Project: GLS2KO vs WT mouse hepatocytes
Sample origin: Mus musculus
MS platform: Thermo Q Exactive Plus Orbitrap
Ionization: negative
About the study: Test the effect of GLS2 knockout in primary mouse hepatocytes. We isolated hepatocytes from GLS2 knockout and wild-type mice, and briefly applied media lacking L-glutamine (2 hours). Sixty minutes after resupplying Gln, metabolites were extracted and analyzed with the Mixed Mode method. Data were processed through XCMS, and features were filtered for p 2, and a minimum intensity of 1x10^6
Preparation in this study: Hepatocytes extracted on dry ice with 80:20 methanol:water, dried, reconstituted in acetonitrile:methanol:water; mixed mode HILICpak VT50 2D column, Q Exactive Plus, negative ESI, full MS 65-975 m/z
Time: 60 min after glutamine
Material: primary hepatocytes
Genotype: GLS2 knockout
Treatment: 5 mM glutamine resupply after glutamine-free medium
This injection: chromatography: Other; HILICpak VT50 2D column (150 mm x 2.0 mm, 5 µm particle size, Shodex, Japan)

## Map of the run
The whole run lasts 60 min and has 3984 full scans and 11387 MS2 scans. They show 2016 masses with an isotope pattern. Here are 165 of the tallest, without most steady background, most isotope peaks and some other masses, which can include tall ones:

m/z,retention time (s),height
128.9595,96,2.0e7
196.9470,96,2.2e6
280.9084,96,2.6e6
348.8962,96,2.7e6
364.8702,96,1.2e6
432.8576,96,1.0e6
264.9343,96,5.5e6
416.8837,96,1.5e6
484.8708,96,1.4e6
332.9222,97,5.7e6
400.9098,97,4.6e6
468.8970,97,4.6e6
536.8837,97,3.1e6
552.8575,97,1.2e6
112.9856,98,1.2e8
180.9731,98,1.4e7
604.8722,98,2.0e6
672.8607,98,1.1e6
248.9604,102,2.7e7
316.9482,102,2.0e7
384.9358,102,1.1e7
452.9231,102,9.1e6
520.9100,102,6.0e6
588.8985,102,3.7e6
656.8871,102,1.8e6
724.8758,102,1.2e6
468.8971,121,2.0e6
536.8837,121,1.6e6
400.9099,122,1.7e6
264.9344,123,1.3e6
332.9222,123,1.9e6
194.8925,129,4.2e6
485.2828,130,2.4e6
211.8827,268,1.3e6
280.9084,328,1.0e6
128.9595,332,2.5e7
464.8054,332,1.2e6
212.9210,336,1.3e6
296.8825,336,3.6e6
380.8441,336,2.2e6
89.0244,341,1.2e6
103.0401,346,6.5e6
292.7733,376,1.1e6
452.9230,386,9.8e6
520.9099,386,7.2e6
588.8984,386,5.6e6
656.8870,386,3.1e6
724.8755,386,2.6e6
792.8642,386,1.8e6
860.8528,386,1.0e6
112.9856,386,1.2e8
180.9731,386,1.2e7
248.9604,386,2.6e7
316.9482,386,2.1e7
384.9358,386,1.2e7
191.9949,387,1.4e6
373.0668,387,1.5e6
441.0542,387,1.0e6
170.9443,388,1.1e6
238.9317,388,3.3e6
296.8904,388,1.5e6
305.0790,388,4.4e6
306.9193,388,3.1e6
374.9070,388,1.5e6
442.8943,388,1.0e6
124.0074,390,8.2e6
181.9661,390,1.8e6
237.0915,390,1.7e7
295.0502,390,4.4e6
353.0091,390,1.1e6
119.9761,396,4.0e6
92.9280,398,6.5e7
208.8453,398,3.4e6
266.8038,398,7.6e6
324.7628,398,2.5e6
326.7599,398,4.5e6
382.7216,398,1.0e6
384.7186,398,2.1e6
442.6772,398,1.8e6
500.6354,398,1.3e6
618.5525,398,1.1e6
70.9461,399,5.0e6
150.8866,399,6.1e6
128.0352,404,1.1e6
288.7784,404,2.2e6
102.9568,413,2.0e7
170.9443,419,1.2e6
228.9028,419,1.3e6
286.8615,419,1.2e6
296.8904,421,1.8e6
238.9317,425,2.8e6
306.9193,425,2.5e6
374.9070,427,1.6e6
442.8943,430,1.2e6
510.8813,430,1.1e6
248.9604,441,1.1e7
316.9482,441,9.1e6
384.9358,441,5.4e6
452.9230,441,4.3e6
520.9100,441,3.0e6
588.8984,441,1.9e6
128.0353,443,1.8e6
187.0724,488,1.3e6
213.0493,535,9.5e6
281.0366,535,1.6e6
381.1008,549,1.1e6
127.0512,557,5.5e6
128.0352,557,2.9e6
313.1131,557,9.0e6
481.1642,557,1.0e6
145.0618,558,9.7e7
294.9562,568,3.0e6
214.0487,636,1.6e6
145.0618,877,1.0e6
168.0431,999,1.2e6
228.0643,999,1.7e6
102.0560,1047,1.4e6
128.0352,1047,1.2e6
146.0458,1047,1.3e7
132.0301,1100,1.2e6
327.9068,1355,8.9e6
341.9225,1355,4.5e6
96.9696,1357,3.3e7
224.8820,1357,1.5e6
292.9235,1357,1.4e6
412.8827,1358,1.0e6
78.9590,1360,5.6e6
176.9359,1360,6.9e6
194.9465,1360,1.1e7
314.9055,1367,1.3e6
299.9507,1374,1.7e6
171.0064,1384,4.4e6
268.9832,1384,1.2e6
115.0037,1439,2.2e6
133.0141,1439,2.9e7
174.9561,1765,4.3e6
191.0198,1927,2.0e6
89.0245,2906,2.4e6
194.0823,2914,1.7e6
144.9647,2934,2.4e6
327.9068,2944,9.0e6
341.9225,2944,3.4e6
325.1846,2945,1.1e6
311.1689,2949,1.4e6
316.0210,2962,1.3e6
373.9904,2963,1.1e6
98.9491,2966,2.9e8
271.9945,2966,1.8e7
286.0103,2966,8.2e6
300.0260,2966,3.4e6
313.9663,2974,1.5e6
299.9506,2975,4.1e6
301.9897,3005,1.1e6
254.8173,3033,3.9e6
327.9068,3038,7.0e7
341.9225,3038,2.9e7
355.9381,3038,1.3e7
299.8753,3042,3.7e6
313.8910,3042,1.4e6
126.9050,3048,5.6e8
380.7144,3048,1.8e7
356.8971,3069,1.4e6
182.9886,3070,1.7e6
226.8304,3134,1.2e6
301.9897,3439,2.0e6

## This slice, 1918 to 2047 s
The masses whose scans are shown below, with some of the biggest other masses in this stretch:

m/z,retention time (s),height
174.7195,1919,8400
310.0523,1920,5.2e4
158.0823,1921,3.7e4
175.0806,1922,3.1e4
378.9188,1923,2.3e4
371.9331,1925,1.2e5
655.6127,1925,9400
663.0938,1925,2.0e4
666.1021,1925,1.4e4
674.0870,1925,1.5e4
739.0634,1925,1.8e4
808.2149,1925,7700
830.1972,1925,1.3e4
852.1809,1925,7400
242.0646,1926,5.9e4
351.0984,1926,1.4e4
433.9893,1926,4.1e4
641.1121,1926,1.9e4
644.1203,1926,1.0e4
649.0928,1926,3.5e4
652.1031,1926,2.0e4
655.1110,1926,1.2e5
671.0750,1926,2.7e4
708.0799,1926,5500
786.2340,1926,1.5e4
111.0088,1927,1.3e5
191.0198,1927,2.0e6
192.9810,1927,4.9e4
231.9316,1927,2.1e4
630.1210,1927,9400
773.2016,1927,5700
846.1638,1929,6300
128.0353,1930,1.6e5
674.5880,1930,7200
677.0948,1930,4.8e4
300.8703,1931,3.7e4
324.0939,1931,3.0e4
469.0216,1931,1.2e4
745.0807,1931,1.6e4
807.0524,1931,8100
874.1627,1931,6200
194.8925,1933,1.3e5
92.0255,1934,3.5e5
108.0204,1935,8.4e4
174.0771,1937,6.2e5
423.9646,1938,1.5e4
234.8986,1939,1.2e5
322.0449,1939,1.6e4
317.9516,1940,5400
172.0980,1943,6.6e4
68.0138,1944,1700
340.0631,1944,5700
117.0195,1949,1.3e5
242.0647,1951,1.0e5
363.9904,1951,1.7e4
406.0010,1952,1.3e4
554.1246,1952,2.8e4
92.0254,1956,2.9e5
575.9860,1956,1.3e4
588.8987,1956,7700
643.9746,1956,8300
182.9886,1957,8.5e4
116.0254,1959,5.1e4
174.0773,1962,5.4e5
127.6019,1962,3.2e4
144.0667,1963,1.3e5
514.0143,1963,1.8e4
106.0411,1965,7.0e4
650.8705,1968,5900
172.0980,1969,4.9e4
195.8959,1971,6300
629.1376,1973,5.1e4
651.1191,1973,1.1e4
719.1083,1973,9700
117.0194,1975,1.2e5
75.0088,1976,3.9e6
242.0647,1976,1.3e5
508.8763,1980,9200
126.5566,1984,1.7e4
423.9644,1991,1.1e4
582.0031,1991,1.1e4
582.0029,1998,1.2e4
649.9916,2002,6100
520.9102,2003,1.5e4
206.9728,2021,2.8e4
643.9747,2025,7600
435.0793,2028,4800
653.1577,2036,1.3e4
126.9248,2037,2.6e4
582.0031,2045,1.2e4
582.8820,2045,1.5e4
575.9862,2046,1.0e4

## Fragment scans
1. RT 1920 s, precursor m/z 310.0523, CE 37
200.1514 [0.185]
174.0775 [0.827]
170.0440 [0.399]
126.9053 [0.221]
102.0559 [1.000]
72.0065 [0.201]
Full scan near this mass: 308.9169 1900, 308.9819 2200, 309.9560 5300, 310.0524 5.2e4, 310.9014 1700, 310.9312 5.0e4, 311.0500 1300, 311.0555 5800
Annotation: No annotation.

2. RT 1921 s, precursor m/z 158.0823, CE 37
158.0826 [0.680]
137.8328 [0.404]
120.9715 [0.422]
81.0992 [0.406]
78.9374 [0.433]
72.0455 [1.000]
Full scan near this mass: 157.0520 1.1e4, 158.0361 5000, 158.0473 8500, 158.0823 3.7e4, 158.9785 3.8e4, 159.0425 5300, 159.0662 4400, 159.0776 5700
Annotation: Ion formula C7H12NO3-; adduct and structure open.

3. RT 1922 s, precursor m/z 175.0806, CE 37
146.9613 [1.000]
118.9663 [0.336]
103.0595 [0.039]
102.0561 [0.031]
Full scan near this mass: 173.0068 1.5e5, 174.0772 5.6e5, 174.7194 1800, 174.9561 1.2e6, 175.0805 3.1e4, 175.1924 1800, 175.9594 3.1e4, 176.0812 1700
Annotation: Likely inorganic or metal-containing ion. The spectrum may be mixed.

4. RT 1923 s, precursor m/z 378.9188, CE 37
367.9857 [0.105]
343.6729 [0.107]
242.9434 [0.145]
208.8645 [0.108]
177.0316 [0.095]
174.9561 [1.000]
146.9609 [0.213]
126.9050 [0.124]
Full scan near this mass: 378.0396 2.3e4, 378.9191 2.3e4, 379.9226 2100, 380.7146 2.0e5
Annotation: Likely inorganic or metal-containing ion.

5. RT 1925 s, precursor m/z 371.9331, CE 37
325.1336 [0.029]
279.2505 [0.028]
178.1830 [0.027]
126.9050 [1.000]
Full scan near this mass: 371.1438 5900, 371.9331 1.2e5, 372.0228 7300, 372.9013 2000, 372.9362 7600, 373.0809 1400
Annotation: Likely inorganic or metal-containing ion.

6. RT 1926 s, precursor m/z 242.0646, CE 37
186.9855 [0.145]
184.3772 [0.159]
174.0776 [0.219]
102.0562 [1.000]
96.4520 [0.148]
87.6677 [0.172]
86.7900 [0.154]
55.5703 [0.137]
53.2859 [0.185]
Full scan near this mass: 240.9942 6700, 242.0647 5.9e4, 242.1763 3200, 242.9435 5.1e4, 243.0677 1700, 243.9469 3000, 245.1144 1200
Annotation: C8H13NNaO6-; most likely C7H13NO4 as [M-H+HCOONa]-. No structure assigned. Likely class: Carboxylic acids and derivatives. This ion alone may not settle the call.
Assigned peaks:
m/z 174.0776 C7H12NO4- (CHNaO2 lost)
m/z 102.0562 C4H8NO2-

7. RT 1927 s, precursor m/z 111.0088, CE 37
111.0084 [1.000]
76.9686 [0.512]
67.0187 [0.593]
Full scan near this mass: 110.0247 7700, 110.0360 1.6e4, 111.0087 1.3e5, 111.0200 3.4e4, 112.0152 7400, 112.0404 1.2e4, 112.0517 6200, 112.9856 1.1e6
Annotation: Ion formula C5H3O3-; adduct and structure open. May be an in-source fragment.
Assigned peaks:
m/z 111.0084 C5H3O3- precursor
m/z 67.0187 C4H3O- (CO2 lost)

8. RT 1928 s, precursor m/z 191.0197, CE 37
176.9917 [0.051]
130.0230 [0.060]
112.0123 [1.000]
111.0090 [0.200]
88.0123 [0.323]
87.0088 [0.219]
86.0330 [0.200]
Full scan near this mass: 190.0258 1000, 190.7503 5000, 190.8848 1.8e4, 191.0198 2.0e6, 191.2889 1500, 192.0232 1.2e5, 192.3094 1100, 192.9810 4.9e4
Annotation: Ion formula C6H7O7-; adduct and structure open. Some main peaks are unassigned, so the spectrum may be mixed.

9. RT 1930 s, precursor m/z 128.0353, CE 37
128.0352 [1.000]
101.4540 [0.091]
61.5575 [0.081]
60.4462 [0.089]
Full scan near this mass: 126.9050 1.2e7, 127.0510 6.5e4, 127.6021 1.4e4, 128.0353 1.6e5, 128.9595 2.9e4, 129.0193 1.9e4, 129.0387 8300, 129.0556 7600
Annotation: Ion formula C5H6NO3-; adduct and structure open. A better scan would help confirm this.

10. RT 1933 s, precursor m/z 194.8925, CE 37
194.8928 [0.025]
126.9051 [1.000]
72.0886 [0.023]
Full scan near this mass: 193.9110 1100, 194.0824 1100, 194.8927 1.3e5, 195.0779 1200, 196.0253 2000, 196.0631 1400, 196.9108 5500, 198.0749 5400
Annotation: Likely inorganic or metal-containing ion.

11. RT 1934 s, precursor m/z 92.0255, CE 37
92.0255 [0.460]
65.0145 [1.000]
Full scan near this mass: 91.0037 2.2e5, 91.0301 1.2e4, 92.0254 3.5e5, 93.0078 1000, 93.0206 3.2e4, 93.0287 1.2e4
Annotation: Ion formula C4H2N3-; adduct and structure open. May be an in-source fragment.
Assigned peaks:
m/z 92.0255 C4H2N3- precursor
m/z 65.0145 C3HN2- (HCN lost)

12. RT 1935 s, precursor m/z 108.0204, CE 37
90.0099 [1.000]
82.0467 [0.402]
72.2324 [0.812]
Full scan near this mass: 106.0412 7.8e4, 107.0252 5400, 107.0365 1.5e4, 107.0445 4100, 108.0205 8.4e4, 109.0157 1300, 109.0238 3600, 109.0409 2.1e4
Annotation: Best ion formula, uncertain: C4H2N3O-. This ion alone may not settle the call.

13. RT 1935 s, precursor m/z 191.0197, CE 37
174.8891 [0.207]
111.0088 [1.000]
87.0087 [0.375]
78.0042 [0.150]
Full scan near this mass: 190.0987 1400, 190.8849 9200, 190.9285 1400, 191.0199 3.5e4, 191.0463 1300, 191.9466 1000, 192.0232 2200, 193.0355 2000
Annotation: [M-H]- of C6H8O7; a weak lead is Citric acid, O=C(O)CC(O)(CC(=O)O)C(=O)O or something close to it.
Assigned peaks:
m/z 111.0088 C5H3O3- (CH4O4 lost)
m/z 87.0087 C3H3O3-
Ranked candidates for C6H8O7 [M-H]-:
Citric acid, O=C(O)CC(O)(CC(=O)O)C(=O)O 0.48
2-(dioxiran-3-ylmethyl)-2-hydroxybutanedioic acid, O=C(O)CC(O)(CC1OO1)C(=O)O 0.09
Glucaro-1,4-lactone, O=C1OC(C(O)C(=O)O)C(O)C1O 0.04
other 0.39

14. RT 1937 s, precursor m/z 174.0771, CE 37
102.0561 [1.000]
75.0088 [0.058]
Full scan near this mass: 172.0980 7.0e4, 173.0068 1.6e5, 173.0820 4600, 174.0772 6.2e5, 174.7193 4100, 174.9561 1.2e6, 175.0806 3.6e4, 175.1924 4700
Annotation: C7H12NO4-; most likely C7H13NO4 as [M-H]-. No structure assigned. Likely class: Carboxylic acids and derivatives.
Assigned peaks:
m/z 102.0561 C4H8NO2- (C3H4O2 lost)
m/z 75.0088 C2H3O3- (C5H9NO lost)

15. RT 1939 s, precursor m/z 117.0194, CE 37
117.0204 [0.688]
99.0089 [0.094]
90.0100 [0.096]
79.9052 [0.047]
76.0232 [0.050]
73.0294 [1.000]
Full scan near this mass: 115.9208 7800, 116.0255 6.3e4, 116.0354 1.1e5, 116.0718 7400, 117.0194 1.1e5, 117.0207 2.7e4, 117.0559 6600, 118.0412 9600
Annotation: C4H5O4-; most likely C4H6O4 as [M-H]-. No structure assigned.
Assigned peaks:
m/z 117.0204 C4H5O4- precursor
m/z 99.0089 C4H3O3- (H2O lost)
m/z 73.0294 C3H5O2- (CO2 lost)
Ranked candidates for C4H6O4 [M-H]-:
Succinic acid, O=C(O)CCC(=O)O 0.30
Methylmalonic acid, CC(C(=O)O)C(=O)O 0.04
other 0.66

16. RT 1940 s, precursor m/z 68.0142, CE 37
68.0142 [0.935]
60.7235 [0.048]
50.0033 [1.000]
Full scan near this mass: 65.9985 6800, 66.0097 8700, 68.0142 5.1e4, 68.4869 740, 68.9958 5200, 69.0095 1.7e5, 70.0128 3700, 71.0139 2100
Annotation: Ion formula C3H2NO-; adduct and structure open. This ion alone may not settle the call.
Assigned peaks:
m/z 68.0142 C3H2NO- precursor
m/z 50.0033 C3N- (H2O lost)

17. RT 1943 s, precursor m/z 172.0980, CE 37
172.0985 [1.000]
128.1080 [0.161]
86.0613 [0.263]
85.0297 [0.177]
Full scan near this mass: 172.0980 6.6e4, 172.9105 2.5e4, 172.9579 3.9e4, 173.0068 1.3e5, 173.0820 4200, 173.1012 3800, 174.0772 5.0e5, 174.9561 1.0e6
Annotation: Ion formula C8H14NO3-; adduct and structure open.
Assigned peaks:
m/z 172.0985 C8H14NO3- precursor
m/z 128.1080 C7H14NO- (CO2 lost)
m/z 86.0613 C4H8NO- (C4H6O2 lost)
m/z 85.0297 C4H5O2- (C4H9NO lost)

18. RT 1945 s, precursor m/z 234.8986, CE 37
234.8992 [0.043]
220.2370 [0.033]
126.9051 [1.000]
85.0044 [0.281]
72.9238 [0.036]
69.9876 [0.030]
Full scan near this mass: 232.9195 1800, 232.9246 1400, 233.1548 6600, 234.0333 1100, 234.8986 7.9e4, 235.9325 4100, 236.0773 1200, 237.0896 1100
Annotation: Likely inorganic or metal-containing ion.

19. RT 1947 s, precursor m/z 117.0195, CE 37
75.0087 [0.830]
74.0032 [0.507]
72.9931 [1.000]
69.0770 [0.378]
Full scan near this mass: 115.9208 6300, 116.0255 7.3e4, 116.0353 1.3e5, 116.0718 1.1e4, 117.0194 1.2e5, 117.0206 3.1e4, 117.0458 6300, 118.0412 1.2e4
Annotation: Ion formula C4H5O4-; adduct and structure open.
Assigned peaks:
m/z 75.0087 C2H3O3- (C2H2O lost)
m/z 72.9931 C2HO3- (C2H4O lost)
Ranked candidates for C4H6O4 [M-H]-:
4-hydroxyoxetane-2-carboxylic acid, O=C(O)C1CC(O)O1 0.17
2-acetyloxyacetic acid, CC(=O)OCC(=O)O 0.06
Erythronolactone, O=C1OCC(O)C1O 0.04
other 0.73

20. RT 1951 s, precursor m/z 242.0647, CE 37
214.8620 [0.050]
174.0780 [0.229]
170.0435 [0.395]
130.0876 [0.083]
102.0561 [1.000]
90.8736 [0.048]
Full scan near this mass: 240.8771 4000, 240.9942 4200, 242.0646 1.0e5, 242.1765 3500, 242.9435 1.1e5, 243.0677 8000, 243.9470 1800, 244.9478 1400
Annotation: C8H13NNaO6-; most likely C7H13NO4 as [M-H+HCOONa]-. No structure assigned. Likely class: Carboxylic acids and derivatives. This ion alone may not settle the call.
Assigned peaks:
m/z 174.0780 C7H12NO4- (CHNaO2 lost)
m/z 170.0435 C5H9NNaO4- (C3H4O2 lost)
m/z 130.0876 C6H12NO2-
m/z 102.0561 C4H8NO2-

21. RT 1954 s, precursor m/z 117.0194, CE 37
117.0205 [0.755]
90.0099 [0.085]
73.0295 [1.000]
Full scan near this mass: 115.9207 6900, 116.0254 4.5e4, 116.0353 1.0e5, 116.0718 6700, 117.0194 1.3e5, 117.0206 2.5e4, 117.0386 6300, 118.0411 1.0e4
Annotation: C4H5O4-; most likely C4H6O4 as [M-H]-. No structure assigned.
Assigned peaks:
m/z 117.0205 C4H5O4- precursor
m/z 73.0295 C3H5O2- (CO2 lost)
Ranked candidates for C4H6O4 [M-H]-:
Succinic acid, O=C(O)CCC(=O)O 0.08
CC(O)C(=O)C(=O)O 0.07
Methylmalonic acid, CC(C(=O)O)C(=O)O 0.04
other 0.81

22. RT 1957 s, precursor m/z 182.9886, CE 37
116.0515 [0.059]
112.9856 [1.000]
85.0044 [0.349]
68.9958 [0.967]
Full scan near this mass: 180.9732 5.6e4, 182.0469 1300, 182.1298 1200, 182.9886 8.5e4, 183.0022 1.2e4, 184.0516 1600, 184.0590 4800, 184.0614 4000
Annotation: Ion formula C3HF6O2-; adduct and structure open.
Assigned peaks:
m/z 112.9856 C2F3O2- (CHF3 lost)
m/z 68.9958 CF3-

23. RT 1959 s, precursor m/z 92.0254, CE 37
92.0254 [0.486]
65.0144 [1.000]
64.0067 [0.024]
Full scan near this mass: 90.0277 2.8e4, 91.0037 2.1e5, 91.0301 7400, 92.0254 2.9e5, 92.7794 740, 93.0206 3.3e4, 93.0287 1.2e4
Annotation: Ion formula C4H2N3-; adduct and structure open. Likely class: Organonitrogen compounds. May be an in-source fragment.
Assigned peaks:
m/z 92.0254 C4H2N3- precursor
m/z 65.0144 C3HN2- (HCN lost)

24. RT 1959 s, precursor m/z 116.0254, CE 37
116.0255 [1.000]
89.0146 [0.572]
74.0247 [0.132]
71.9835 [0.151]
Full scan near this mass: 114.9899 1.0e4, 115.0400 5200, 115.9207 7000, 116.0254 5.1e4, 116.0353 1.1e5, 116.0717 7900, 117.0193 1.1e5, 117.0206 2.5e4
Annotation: C6H2N3-; most likely C6H3N3 as [M-H]-. No structure assigned. The spectrum may be mixed.

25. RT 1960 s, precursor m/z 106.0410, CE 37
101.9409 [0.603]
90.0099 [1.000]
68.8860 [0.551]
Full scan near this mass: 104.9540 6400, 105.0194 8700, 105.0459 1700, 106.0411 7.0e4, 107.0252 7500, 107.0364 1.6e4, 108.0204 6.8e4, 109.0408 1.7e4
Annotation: Ion formula C5H4N3-; adduct and structure open. Some main peaks are unassigned, so the spectrum may be mixed.

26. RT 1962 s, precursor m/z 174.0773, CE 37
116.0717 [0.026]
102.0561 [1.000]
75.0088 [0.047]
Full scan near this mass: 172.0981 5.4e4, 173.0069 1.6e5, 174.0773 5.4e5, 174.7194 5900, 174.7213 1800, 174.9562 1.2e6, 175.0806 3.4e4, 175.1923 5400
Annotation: C7H12NO4-; most likely C7H13NO4 as [M-H]-. No structure assigned. Likely class: Carboxylic acids and derivatives.
Assigned peaks:
m/z 102.0561 C4H8NO2- (C3H4O2 lost)
m/z 75.0088 C2H3O3- (C5H9NO lost)

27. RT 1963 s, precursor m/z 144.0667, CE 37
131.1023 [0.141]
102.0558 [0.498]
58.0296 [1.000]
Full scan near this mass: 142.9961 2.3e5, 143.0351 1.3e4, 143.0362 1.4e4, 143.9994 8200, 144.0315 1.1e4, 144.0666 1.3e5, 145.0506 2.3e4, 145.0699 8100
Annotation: C6H10NO3-; most likely C6H11NO3 as [M-H]-. No structure assigned.
Assigned peaks:
m/z 102.0558 C4H8NO2- (C2H2O lost)
m/z 58.0296 C2H4NO- (C4H6O2 lost)
Ranked candidates for C6H11NO3 [M-H]-:
4-acetamidobutanoate, CC(=O)NCCCC(=O)O 0.41
2-acetamidobutanoic acid, CCC(NC(C)=O)C(=O)O 0.25
other 0.34

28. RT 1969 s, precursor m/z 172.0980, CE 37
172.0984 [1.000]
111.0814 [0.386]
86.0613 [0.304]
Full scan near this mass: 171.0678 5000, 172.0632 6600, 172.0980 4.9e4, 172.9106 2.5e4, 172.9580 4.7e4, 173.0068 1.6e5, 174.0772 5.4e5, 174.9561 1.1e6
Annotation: C8H14NO3-; most likely C8H15NO3 as [M-H]-. No structure assigned. A better scan would help confirm this.
Assigned peaks:
m/z 172.0984 C8H14NO3- precursor
m/z 111.0814 C7H11O- (CH3NO2 lost)
m/z 86.0613 C4H8NO- (C4H6O2 lost)

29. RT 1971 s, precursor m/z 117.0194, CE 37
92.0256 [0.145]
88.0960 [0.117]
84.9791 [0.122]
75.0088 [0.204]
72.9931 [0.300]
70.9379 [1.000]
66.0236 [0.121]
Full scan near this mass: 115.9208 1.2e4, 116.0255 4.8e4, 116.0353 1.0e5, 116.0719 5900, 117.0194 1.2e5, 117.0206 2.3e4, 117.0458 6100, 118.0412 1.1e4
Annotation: Ion formula C4H5O4-; adduct and structure open. Some main peaks are unassigned, so the spectrum may be mixed.

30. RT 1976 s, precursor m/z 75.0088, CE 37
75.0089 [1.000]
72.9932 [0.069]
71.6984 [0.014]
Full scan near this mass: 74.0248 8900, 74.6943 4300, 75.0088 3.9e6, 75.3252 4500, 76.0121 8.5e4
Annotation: Ion formula C2H3O3-; adduct and structure open. May be an in-source fragment.

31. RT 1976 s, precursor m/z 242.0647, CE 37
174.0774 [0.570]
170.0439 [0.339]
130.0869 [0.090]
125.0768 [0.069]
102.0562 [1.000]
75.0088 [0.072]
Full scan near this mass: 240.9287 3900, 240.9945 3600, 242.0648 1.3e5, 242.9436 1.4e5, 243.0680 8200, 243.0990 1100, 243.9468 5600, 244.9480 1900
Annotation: C8H13NNaO6-; most likely C7H13NO4 as [M-H+HCOONa]-. No structure assigned. Likely class: Carboxylic acids and derivatives. This ion alone may not settle the call.
Assigned peaks:
m/z 174.0774 C7H12NO4- (CHNaO2 lost)
m/z 170.0439 C5H9NNaO4- (C3H4O2 lost)
m/z 130.0869 C6H12NO2-
m/z 102.0562 C4H8NO2-
m/z 75.0088 C2H3O3-

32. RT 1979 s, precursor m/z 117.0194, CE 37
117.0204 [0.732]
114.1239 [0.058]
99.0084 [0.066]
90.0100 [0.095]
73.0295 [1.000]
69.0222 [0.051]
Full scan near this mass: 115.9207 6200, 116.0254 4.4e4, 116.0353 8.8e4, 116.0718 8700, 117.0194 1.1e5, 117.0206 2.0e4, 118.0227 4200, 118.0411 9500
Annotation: C4H5O4-; most likely C4H6O4 as [M-H]-. No structure assigned.
Assigned peaks:
m/z 117.0204 C4H5O4- precursor
m/z 99.0084 C4H3O3- (H2O lost)
m/z 73.0295 C3H5O2- (CO2 lost)
Ranked candidates for C4H6O4 [M-H]-:
Succinic acid, O=C(O)CCC(=O)O 0.30
Methylmalonic acid, CC(C(=O)O)C(=O)O 0.04
other 0.66

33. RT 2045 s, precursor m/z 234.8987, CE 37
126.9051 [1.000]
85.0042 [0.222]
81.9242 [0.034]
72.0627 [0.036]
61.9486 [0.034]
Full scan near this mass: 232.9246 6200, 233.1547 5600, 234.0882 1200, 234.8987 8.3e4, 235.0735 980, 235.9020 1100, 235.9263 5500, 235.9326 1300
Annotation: Likely inorganic or metal-containing ion.

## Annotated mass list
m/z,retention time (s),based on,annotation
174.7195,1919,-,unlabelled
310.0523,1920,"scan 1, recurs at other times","unlabelled (perhaps background, or a peak's tail)"
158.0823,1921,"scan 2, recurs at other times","probably C7H12NO3- (perhaps background, or a peak's tail)"
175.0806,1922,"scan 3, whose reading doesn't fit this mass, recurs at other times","unlabelled (perhaps background, or a peak's tail)"
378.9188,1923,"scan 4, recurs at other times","probably an inorganic or metal-containing ion (perhaps background, or a peak's tail)"
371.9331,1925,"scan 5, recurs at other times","probably an inorganic or metal-containing ion (perhaps background, or a peak's tail)"
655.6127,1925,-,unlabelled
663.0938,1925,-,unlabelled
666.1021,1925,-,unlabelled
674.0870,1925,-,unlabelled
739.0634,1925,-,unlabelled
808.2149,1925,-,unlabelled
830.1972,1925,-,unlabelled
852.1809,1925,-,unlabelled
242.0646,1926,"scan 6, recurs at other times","probably C7H13NO4 [M-H+HCOONa]- (perhaps background, or a peak's tail)"
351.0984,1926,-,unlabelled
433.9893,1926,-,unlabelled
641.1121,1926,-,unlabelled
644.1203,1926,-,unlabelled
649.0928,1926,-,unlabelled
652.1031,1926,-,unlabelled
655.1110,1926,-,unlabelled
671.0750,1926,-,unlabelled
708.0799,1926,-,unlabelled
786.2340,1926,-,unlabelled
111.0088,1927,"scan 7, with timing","C5H3O3-, probably an in-source fragment of the molecule that gives 191.0198 (tentatively Citric acid or an isomer)"
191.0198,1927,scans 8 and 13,"tentatively Citric acid or an isomer, C6H8O7 [M-H]-"
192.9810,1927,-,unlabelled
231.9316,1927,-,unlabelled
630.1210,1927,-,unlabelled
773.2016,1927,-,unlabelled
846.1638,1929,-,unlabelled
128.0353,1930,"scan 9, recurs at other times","probably C5H6NO3- (perhaps background, or a peak's tail)"
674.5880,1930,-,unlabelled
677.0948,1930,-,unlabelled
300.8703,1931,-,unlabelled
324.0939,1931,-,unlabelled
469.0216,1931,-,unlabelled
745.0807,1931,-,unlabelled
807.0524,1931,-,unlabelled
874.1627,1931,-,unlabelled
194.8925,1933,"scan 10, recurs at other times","probably an inorganic or metal-containing ion (perhaps background, or a peak's tail)"
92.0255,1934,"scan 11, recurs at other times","C4H2N3- (perhaps background, or a peak's tail)"
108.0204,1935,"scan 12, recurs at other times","tentatively C4H2N3O- (perhaps background, or a peak's tail)"
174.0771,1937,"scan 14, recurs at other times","probably C7H13NO4 [M-H]- (perhaps background, or a peak's tail)"
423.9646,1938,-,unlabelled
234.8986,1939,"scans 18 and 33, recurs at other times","probably an inorganic or metal-containing ion (perhaps background, or a peak's tail)"
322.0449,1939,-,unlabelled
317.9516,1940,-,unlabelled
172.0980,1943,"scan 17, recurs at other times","C8H14NO3- (perhaps background, or a peak's tail)"
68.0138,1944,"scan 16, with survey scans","probably an isotope peak of 66.0179, and not the ion that its scan alone suggests"
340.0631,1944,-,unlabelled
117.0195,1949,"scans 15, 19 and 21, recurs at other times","probably C4H6O4 [M-H]- (perhaps background, or a peak's tail)"
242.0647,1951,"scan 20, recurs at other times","probably C7H13NO4 [M-H+HCOONa]- (perhaps background, or a peak's tail)"
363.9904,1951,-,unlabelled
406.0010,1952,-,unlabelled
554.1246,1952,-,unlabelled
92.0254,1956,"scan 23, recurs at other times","C4H2N3- (perhaps background, or a peak's tail)"
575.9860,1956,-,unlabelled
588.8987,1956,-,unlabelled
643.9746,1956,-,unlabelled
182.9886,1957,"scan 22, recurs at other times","C3HF6O2- (perhaps background, or a peak's tail)"
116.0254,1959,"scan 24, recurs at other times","probably C6H3N3 [M-H]- (the spectrum may be mixed) (perhaps background, or a peak's tail)"
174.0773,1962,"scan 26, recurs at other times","probably C7H13NO4 [M-H]- (perhaps background, or a peak's tail)"
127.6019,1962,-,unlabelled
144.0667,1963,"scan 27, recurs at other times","probably C6H11NO3 [M-H]- (perhaps background, or a peak's tail)"
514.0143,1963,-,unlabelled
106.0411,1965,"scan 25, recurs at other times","probably C5H4N3- (the spectrum may be mixed) (perhaps background, or a peak's tail)"
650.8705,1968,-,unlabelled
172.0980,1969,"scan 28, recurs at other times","probably C8H15NO3 [M-H]- (perhaps background, or a peak's tail)"
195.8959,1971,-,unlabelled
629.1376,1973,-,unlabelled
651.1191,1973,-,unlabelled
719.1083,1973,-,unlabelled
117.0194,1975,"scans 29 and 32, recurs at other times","probably C4H6O4 [M-H]- (perhaps background, or a peak's tail)"
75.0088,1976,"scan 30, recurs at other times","probably C2H3O3- (perhaps background, or a peak's tail)"
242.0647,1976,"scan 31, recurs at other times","probably C7H13NO4 [M-H+HCOONa]- (perhaps background, or a peak's tail)"
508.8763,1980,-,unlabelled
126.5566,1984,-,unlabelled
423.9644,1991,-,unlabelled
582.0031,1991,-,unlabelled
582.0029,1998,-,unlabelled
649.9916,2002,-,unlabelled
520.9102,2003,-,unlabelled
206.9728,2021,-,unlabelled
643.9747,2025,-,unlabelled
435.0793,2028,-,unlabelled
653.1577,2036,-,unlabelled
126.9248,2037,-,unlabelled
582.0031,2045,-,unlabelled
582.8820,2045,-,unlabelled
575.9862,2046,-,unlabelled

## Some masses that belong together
- At 1927 s, 2 masses probably come from one molecule, tentatively Citric acid or an isomer (C6H8O7): 191.0198 [M-H]- and 111.0088 fragment.